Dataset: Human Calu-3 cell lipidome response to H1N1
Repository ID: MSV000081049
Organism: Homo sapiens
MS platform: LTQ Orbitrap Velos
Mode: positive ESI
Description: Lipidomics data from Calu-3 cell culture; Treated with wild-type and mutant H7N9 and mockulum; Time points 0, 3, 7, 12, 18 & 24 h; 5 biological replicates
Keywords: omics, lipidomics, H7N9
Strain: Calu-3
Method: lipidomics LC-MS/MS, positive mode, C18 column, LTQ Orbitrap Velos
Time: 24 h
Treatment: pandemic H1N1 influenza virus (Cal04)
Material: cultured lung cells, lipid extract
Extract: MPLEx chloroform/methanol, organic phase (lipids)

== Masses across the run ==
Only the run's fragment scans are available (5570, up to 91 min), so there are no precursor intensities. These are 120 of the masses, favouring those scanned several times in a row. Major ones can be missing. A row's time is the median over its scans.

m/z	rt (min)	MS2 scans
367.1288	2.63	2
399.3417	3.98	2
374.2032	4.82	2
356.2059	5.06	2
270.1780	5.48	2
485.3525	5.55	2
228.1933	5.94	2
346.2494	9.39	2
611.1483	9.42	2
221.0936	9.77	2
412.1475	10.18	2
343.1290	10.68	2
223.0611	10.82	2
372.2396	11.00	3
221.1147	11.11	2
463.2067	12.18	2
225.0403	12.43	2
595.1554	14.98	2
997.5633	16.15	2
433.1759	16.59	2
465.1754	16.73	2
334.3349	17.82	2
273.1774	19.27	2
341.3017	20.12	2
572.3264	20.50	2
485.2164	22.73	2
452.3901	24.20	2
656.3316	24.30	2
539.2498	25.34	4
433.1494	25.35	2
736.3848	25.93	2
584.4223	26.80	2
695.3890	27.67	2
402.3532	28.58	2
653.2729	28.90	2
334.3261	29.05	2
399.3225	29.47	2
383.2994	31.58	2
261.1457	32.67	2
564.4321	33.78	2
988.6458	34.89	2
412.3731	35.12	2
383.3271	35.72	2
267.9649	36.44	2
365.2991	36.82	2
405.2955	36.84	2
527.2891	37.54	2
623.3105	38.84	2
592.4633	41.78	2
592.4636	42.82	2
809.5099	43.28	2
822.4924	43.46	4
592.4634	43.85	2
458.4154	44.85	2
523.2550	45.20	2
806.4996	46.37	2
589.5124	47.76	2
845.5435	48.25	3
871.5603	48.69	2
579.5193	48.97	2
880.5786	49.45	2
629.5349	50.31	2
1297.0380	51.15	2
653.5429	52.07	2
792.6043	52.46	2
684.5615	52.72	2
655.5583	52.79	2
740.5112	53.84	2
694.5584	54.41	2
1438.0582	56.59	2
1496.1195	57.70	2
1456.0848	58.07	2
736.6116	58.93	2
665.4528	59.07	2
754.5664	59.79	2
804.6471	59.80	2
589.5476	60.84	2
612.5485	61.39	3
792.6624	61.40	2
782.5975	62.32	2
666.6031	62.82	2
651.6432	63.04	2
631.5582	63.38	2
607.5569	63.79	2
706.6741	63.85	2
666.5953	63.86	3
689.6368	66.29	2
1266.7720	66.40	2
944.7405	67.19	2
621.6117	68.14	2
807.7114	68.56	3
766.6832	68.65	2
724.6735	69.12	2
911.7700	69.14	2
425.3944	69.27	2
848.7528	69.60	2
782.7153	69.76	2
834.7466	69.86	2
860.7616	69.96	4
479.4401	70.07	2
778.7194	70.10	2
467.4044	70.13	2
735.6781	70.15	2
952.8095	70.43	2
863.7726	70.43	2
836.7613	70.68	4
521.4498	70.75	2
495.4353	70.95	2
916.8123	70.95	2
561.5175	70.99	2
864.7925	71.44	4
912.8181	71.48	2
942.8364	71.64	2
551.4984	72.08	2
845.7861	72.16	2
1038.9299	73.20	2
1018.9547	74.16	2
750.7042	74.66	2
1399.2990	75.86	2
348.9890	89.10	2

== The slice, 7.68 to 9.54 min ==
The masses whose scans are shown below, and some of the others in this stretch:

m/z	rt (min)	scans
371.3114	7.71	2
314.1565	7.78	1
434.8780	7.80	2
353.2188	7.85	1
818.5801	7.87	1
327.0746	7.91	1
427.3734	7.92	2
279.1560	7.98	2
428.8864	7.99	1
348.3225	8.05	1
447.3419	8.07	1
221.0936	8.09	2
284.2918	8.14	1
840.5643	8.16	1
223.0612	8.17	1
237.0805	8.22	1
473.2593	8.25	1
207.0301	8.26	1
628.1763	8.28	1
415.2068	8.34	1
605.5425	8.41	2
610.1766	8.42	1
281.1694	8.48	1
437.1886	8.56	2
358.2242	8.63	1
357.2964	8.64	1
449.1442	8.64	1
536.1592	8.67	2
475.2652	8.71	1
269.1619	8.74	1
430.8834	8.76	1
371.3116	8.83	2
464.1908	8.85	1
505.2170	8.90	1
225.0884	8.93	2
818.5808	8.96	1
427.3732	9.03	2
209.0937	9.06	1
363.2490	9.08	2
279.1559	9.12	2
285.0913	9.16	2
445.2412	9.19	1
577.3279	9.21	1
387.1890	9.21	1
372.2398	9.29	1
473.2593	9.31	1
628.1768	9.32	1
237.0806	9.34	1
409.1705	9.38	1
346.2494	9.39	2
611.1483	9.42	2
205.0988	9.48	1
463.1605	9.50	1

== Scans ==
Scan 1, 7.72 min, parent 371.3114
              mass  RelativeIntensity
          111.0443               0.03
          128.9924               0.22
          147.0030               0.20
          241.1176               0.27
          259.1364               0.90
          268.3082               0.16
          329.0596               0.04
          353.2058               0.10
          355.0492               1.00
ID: Ion formula C22H43O4+; adduct and structure open. A better scan would help confirm this. Some main peaks are unassigned, so the spectrum may be mixed.

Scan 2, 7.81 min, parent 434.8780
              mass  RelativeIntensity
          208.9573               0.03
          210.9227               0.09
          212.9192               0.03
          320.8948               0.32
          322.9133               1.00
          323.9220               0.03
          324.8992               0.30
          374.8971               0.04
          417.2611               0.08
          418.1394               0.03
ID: Reads as inorganic or metal-containing ion. A better scan would help confirm this. Estimated probability 0.78.

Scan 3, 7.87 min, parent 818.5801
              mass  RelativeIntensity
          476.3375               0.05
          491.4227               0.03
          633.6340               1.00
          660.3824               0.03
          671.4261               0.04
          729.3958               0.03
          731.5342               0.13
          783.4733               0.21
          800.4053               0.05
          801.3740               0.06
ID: A weak lead: PS 38:1, C44H84NO10P, [M+H]+. A better scan would help confirm this. Estimated probability 0.50.

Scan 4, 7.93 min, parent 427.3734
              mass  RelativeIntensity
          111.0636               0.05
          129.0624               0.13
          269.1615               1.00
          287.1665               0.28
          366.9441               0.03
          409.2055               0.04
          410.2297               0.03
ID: Ion formula C26H51O4+; adduct and structure open. A better scan would help confirm this. Some main peaks are unassigned, so the spectrum may be mixed.

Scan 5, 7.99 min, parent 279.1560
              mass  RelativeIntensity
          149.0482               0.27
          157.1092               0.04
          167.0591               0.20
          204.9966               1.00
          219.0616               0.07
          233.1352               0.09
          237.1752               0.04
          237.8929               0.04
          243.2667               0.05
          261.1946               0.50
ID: Ion formula C16H23O4+; adduct and structure open. A better scan would help confirm this. Some main peaks are unassigned, so the spectrum may be mixed.

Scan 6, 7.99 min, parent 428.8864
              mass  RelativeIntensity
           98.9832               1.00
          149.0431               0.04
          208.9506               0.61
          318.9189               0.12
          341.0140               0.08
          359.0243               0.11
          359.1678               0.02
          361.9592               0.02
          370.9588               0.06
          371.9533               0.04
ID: Ion formula C9H16Cl6O4P+; adduct and structure open.

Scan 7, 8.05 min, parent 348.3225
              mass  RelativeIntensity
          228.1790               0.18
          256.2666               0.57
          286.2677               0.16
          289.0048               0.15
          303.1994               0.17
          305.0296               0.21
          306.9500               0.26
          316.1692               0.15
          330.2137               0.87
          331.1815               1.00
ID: Ion formula C23H42NO+; adduct and structure open. A better scan would help confirm this. Some main peaks are unassigned, so the spectrum may be mixed.

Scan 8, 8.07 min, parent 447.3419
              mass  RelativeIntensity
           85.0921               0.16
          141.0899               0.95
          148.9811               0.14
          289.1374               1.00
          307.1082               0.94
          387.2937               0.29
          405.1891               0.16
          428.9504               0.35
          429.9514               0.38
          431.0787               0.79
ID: Best ion formula, uncertain: C28H47O4+. A better scan would help confirm this. Some main peaks are unassigned, so the spectrum may be mixed.

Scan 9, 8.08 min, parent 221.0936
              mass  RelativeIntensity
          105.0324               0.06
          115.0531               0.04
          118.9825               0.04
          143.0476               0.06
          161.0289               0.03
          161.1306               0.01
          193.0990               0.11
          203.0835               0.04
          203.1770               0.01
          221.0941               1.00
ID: C16H13O+; most likely C16H12O as [M+H]+. No structure assigned. Estimated probability 0.86.
Peaks:
- 221.0941 precursor
- 203.0835 C16H11+ (H2O lost)
- 193.0990 C15H13+ (CO lost)
- 143.0476 C10H7O+ (C6H6 lost)
- 115.0531 C9H7+
- 105.0324 C7H5O+
Structure candidates for C16H12O [M+H]+, most likely first:
- 2,5-diphenylfuran, c1ccc(-c2ccc(-c3ccccc3)o2)cc1, p=0.27
- not listed, p=0.73

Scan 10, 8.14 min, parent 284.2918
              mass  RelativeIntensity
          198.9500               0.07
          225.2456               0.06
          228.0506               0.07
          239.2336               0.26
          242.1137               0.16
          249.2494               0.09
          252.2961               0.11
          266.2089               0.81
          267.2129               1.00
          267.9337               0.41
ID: Best ion formula, uncertain: C18H38NO+. Some main peaks are unassigned, so the spectrum may be mixed.

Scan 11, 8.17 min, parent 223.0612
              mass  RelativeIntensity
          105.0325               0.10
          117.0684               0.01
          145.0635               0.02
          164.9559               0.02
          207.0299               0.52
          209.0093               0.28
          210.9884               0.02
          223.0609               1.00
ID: Reads as siloxane background ion. Estimated probability 0.95.

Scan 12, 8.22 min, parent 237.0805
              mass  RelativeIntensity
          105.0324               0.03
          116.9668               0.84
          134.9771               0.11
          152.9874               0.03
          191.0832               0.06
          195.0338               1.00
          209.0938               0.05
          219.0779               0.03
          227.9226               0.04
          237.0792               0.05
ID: Reads as inorganic or metal-containing ion. A better scan would help confirm this. Estimated probability 0.91.

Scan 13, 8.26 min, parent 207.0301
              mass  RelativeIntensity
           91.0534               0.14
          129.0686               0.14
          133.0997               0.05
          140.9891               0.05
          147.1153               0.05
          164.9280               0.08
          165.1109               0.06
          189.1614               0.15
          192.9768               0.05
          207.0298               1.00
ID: Fragments with one fitting formula: 91.0534 C7H7+.

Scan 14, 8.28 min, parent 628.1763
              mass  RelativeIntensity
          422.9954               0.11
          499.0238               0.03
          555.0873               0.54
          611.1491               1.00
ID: Mass differences fit NH3 to 611.1491. Tentative formulas, best first: C34H30NO11+, score 0.37; C29H33F3NO9S+, score 0.14; C32H32ClN3NaO7+, score 0.11.

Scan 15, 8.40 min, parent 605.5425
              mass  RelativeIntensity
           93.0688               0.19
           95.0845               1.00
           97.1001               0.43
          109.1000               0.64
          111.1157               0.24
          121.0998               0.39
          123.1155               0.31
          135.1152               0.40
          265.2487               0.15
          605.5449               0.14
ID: C39H73O4+; most likely C39H74O5 as [M+H-H2O]+. No structure assigned. Estimated probability 0.92. Class: Glycerolipids.
Peaks:
- 605.5449 precursor
- 265.2487 C18H33O+
- 135.1152 C10H15+
- 123.1155 C9H15+
- 121.0998 C9H13+
- 111.1157 C8H15+
- 109.1000 C8H13+
- 97.1001 C7H13+
- 95.0845 C7H11+
- 93.0688 C7H9+

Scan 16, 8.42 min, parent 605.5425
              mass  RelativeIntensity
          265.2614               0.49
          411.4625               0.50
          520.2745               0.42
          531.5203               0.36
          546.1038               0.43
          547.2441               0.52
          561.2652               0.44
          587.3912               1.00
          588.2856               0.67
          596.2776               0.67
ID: Ion formula C39H73O4+; adduct and structure open. A better scan would help confirm this. Some main peaks are unassigned, so the spectrum may be mixed.

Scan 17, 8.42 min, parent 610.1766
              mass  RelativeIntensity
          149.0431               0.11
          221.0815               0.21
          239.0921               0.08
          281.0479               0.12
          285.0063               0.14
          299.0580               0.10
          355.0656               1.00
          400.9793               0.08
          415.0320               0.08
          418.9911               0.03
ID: Reads as siloxane background ion. Estimated probability 0.95.

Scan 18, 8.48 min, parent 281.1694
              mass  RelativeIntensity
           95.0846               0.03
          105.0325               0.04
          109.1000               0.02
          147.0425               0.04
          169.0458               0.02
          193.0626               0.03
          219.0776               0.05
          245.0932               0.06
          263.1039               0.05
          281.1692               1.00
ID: Best ion formula, uncertain: C14H26NaO4+. This spectrum alone may not be enough to confirm it.

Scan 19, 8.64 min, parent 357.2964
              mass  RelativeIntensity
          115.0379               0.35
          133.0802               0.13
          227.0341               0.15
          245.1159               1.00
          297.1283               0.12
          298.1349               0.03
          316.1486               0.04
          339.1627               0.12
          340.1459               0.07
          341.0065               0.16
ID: Ion formula C21H41O4+; adduct and structure open. A better scan would help confirm this. Some main peaks are unassigned, so the spectrum may be mixed.

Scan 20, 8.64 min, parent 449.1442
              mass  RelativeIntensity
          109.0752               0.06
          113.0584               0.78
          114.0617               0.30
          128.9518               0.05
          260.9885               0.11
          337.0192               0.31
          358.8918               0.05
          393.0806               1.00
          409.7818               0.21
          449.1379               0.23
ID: Mass differences fit C4H8 to 393.0806. Fragments with one fitting formula: 113.0584 C6H9O2+, 109.0752 C6H9N2+.

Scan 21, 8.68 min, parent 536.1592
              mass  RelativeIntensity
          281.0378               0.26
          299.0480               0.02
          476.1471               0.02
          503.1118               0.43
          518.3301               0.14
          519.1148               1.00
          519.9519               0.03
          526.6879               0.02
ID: Reads as siloxane background ion. A better scan would help confirm this. Estimated probability 0.93.

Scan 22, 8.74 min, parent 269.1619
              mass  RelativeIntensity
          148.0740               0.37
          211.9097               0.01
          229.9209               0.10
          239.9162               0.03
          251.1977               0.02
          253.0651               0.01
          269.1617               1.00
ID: Tentative formulas, best first: C17H21N2O+, score 0.48.

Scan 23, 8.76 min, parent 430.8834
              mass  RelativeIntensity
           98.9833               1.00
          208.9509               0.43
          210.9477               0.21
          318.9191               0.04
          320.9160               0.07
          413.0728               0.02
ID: Reads as inorganic or metal-containing ion. Estimated probability 0.80.

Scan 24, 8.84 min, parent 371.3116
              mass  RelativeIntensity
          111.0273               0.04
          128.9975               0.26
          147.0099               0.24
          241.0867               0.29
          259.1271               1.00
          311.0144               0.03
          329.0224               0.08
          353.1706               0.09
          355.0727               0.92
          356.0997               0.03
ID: Ion formula C22H43O4+; adduct and structure open. A better scan would help confirm this. Some main peaks are unassigned, so the spectrum may be mixed.

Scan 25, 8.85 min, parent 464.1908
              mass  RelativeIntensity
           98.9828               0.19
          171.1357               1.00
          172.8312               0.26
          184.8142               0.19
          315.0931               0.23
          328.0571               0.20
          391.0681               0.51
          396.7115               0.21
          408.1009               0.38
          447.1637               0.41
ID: Mass differences fit NH3 to 447.1637. Fragments with one fitting formula: 171.1357 C10H19O2+.

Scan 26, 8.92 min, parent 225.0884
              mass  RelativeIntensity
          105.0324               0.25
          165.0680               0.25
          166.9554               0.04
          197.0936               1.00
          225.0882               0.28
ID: Tentatively methyl 2-hydroxy-2,2-diphenylacetate, COC(=O)C(O)(c1ccccc1)c1ccccc1 or a related isomer (C15H14O3, [M+H-H2O]+). Estimated probability 0.52.
Peaks:
- 225.0882 precursor
- 197.0936 C14H13O+ (CO lost)
- 165.0680 C13H9+ (C2H4O2 lost)
- 105.0324 C7H5O+
Structure candidates for C15H14O3 [M+H-H2O]+, most likely first:
- methyl 2-hydroxy-2,2-diphenylacetate, COC(=O)C(O)(c1ccccc1)c1ccccc1, p=0.40
- not listed, p=0.60

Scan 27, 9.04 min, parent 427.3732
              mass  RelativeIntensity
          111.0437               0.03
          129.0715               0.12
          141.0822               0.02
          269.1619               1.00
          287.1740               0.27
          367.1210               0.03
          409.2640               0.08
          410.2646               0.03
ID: Ion formula C26H51O4+; adduct and structure open. A better scan would help confirm this. Some main peaks are unassigned, so the spectrum may be mixed.

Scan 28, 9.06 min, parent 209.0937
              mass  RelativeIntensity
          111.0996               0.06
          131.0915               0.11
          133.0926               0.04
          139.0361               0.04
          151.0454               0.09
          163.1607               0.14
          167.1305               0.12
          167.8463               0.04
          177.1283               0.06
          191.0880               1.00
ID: Best ion formula, uncertain: C15H13O+. A better scan would help confirm this. Some main peaks are unassigned, so the spectrum may be mixed.

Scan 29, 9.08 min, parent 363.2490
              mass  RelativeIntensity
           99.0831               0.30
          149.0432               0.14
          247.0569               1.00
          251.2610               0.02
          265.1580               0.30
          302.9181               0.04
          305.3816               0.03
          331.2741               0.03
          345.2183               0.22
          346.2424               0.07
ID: Ion formula C22H35O4+; adduct and structure open. A better scan would help confirm this. Some main peaks are unassigned, so the spectrum may be mixed.

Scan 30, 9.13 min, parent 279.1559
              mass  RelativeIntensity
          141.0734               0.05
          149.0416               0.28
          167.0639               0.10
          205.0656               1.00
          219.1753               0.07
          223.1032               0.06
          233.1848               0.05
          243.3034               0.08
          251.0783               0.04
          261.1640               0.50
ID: Ion formula C16H23O4+; adduct and structure open. A better scan would help confirm this. Some main peaks are unassigned, so the spectrum may be mixed.

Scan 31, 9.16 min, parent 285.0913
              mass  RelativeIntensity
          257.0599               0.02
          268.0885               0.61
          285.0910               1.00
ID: Tentative formulas, best first: C17H17O2S+, score 0.35; C11H18NaO7+, score 0.23.

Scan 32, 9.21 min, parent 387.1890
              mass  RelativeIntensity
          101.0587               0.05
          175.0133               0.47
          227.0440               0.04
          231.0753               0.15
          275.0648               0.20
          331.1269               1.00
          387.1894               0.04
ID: Best ion formula, uncertain: C21H27N2O5+. A better scan would help confirm this.

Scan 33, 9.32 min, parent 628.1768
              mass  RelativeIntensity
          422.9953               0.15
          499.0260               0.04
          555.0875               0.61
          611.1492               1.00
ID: Mass differences fit NH3 to 611.1492. Tentative formulas, best first: C22H34N3O18+, score 0.84. Under C22H34N3O18+: fragments: 611.1492 C22H31N2O18+, 555.0875 C18H23N2O18+, 422.9953 C8H11N2O18+.

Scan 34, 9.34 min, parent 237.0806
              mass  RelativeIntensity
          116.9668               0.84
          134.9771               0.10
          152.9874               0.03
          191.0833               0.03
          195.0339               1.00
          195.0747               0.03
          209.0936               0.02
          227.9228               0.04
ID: Reads as inorganic or metal-containing ion. Estimated probability 0.93.

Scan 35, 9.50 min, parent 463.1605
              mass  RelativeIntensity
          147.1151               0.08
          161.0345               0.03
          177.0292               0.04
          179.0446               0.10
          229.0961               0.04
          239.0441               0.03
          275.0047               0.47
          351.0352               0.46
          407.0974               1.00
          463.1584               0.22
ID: Mass differences fit C4H8 to 407.0974. Fragments with one fitting formula: 147.1151 C11H15+. Tentative formulas, best first: C20H33O8P2+, score 0.34.

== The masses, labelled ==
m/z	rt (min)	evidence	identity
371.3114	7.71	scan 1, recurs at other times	probably C22H43O4+ (the spectrum may be mixed) (perhaps background, or a peak's tail)
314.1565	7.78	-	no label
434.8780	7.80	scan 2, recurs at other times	probably an inorganic or metal-containing ion (perhaps background, or a peak's tail)
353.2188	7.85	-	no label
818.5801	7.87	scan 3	tentatively PS 38:1, C44H84NO10P [M+H]+
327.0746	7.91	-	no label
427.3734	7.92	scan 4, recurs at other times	probably C26H51O4+ (the spectrum may be mixed) (perhaps background, or a peak's tail)
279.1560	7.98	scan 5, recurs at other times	probably C16H23O4+ (the spectrum may be mixed) (perhaps background, or a peak's tail)
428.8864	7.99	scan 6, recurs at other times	probably C9H16Cl6O4P+ (perhaps background, or a peak's tail)
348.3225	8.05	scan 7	probably C23H42NO+ (the spectrum may be mixed)
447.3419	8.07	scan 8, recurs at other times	tentatively C28H47O4+ (the spectrum may be mixed) (perhaps background, or a peak's tail)
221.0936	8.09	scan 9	probably C16H12O [M+H]+
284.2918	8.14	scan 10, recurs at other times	tentatively C18H38NO+ (the spectrum may be mixed) (perhaps background, or a peak's tail)
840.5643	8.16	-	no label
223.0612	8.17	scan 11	probably a siloxane background ion
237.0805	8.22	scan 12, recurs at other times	probably an inorganic or metal-containing ion (perhaps background, or a peak's tail)
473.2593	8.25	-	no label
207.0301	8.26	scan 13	no label
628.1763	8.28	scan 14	no label
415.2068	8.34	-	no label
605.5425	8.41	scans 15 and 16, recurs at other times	probably C39H74O5 [M+H-H2O]+ (perhaps background, or a peak's tail)
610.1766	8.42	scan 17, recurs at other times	probably a siloxane background ion (perhaps background, or a peak's tail)
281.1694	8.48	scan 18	tentatively C14H26NaO4+
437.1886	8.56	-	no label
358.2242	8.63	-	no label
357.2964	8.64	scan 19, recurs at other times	probably C21H41O4+ (the spectrum may be mixed) (perhaps background, or a peak's tail)
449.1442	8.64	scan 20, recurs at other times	no label (perhaps background, or a peak's tail)
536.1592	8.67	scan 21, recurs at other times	probably a siloxane background ion (perhaps background, or a peak's tail)
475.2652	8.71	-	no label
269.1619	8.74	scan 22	no label
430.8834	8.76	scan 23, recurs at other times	probably an inorganic or metal-containing ion (perhaps background, or a peak's tail)
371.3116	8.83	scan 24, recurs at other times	probably C22H43O4+ (the spectrum may be mixed) (perhaps background, or a peak's tail)
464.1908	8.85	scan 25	no label
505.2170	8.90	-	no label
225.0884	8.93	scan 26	tentatively methyl 2-hydroxy-2,2-diphenylacetate or an isomer, C15H14O3 [M+H-H2O]+
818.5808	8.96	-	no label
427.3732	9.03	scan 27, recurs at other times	probably C26H51O4+ (the spectrum may be mixed) (perhaps background, or a peak's tail)
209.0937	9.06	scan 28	tentatively C15H13O+ (the spectrum may be mixed)
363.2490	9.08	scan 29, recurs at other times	probably C22H35O4+ (the spectrum may be mixed) (perhaps background, or a peak's tail)
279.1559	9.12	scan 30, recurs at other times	probably C16H23O4+ (the spectrum may be mixed) (perhaps background, or a peak's tail)
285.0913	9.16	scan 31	no label
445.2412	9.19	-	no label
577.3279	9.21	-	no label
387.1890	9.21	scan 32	tentatively C21H27N2O5+
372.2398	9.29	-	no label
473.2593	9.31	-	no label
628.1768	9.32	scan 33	no label
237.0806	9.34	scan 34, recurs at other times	probably an inorganic or metal-containing ion (perhaps background, or a peak's tail)
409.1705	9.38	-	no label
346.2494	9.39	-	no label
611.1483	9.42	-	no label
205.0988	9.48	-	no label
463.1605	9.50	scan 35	no label